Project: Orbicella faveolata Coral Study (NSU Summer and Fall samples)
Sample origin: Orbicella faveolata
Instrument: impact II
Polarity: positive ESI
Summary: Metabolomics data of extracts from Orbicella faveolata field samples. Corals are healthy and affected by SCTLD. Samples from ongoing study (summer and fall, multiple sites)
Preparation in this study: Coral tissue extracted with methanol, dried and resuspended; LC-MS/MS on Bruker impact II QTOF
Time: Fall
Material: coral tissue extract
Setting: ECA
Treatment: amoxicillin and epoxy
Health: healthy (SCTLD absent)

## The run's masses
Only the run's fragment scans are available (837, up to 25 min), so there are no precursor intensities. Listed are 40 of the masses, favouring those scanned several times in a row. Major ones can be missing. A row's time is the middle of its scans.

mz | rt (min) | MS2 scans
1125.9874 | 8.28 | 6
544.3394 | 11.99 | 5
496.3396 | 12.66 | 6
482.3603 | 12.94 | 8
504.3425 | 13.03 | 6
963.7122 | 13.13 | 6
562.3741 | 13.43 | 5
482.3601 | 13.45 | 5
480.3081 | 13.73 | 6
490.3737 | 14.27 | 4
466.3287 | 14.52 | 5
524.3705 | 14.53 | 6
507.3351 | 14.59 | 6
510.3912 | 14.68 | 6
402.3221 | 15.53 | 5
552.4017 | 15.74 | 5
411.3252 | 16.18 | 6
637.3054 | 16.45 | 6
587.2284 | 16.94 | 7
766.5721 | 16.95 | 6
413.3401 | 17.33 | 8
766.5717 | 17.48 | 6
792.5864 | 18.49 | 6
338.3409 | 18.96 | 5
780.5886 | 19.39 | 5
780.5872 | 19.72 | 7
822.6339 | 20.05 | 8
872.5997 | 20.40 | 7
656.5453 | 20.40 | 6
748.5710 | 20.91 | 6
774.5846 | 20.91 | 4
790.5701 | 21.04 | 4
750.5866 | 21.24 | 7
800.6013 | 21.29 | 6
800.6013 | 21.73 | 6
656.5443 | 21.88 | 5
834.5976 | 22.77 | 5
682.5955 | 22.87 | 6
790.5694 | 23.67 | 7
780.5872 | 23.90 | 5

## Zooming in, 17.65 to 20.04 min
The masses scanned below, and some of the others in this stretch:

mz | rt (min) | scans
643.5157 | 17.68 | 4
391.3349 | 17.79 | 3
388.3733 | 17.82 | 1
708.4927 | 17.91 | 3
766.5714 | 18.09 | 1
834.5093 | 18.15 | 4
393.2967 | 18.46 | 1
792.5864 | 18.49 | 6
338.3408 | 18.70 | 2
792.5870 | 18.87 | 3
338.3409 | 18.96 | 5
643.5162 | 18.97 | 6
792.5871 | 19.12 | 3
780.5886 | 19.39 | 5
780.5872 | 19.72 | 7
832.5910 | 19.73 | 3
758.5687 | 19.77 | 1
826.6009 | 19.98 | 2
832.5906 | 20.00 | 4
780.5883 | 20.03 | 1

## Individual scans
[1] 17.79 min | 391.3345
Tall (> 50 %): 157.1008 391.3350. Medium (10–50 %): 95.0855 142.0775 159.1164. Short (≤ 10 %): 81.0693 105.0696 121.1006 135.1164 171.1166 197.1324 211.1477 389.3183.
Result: Best ion formula, uncertain: C29H43+. Another ion of the same compound would help confirm this.
Assigned peaks:
- 81.0693 = C6H9+
- 95.0855 = C7H11+
- 105.0696 = C8H9+
- 121.1006 = C9H13+
- 135.1164 = C10H15+
- 142.0775 = C11H10+•
- 157.1008 = C12H13+
- 159.1164 = C12H15+
- 171.1166 = C13H15+
- 197.1324 = C15H17+
- 391.3350 = precursor

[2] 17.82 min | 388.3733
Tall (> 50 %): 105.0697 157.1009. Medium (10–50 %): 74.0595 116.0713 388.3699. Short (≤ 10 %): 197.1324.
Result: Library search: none. No formula scored well. Low-mass fragments fit 157.1009 C12H13+, 116.0713 C5H10NO2+, 105.0697 C8H9+, 74.0595 C3H8NO+.

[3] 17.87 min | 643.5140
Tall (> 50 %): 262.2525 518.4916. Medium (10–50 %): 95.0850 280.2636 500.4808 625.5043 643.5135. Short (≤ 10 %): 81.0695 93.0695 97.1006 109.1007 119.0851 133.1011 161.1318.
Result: Likely formula C36H71N2O5P ([M+H]+, ion C36H72N2O5P+).
Assigned peaks:
- 81.0695 = C6H9+
- 93.0695 = C7H9+
- 95.0850 = C7H11+
- 97.1006 = C7H13+
- 109.1007 = C8H13+
- 119.0851 = C9H11+
- 133.1011 = C10H13+
- 262.2525 = C18H32N+
- 280.2636 = C18H34NO+
- 500.4808 = C34H62NO+
- 518.4916 = C34H64NO2+
- 625.5043 = C36H70N2O4P+ (loss of H2O)
- 643.5135 = precursor
Structure candidates for C36H71N2O5P [M+H]+, most likely first:
- CCCCCCCCCC=CCCC=CC(O)C(COP(=O)(O)CCN)NC(=O)CCCCCCCCCCCCCCC: 57%
- other: 43%

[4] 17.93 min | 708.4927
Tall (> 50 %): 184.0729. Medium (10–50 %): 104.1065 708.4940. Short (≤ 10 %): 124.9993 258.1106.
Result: A weak lead: LPC 32:6, C40H70NO7P, [M+H]+.
Assigned peaks:
- 104.1065 = C5H14NO+
- 124.9993 = C2H6O4P+
- 708.4940 = precursor

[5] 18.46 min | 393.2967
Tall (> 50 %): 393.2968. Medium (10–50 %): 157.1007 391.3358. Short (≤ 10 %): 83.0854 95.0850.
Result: The ion is C22H42NaO4+. Another ion of the same compound would help confirm this.
Assigned peaks:
- 83.0854 = C6H11+
- 95.0850 = C7H11+
- 157.1007 = C12H13+
- 393.2968 = precursor

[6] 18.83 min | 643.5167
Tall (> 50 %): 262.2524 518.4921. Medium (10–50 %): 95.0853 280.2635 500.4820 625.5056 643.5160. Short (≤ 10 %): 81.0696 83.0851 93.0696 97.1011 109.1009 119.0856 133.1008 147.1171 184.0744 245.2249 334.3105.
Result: Likely formula C36H71N2O5P ([M+H]+, ion C36H72N2O5P+).
Assigned peaks:
- 81.0696 = C6H9+
- 83.0851 = C6H11+
- 93.0696 = C7H9+
- 95.0853 = C7H11+
- 97.1011 = C7H13+
- 109.1009 = C8H13+
- 119.0856 = C9H11+
- 133.1008 = C10H13+
- 262.2524 = C18H32N+
- 280.2635 = C18H34NO+
- 334.3105 = C22H40NO+
- 500.4820 = C34H62NO+
- 518.4921 = C34H64NO2+
- 625.5056 = C36H70N2O4P+ (loss of H2O)
- 643.5160 = precursor
Structure candidates for C36H71N2O5P [M+H]+, most likely first:
- CCCCCCCCCC=CCCC=CC(O)C(COP(=O)(O)CCN)NC(=O)CCCCCCCCCCCCCCC: 57%
- other: 43%

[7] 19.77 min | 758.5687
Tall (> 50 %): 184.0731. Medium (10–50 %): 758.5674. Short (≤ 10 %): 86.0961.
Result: Probably PC 34:2, C42H80NO8P, as [M+H]+.
Assigned peaks:
- 86.0961 = C5H12N+
- 758.5674 = precursor

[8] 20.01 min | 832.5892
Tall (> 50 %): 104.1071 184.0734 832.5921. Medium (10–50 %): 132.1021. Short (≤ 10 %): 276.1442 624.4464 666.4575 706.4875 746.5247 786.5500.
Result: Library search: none. No formula scored well. Precursor loses C2H6O to 786.5500. Low-mass fragments fit 132.1021 C6H14NO2+, 104.1071 C5H14NO+. Often a marker: 104.1071 (choline); isomers are possible.

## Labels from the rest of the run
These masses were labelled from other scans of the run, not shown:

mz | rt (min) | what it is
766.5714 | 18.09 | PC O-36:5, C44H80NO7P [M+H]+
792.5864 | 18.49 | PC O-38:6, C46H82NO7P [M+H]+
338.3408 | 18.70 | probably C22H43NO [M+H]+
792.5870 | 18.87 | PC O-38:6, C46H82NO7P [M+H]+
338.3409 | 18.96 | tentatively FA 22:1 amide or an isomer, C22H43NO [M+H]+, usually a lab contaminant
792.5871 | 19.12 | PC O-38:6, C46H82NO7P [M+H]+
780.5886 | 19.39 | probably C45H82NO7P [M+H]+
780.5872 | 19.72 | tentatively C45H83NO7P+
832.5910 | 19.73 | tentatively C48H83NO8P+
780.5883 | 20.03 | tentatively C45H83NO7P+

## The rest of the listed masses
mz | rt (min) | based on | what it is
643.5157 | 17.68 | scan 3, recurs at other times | probably C36H71N2O5P [M+H]+ (perhaps background, or a peak's tail)
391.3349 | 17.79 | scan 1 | tentatively C29H43+
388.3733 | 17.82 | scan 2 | not assigned
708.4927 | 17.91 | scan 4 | tentatively LPC 32:6, C40H70NO7P [M+H]+
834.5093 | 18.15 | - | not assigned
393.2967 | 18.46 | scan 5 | probably C22H42NaO4+
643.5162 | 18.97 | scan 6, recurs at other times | probably C36H71N2O5P [M+H]+ (perhaps background, or a peak's tail)
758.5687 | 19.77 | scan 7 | likely PC 34:2, C42H80NO8P [M+H]+
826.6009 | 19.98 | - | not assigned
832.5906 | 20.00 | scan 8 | not assigned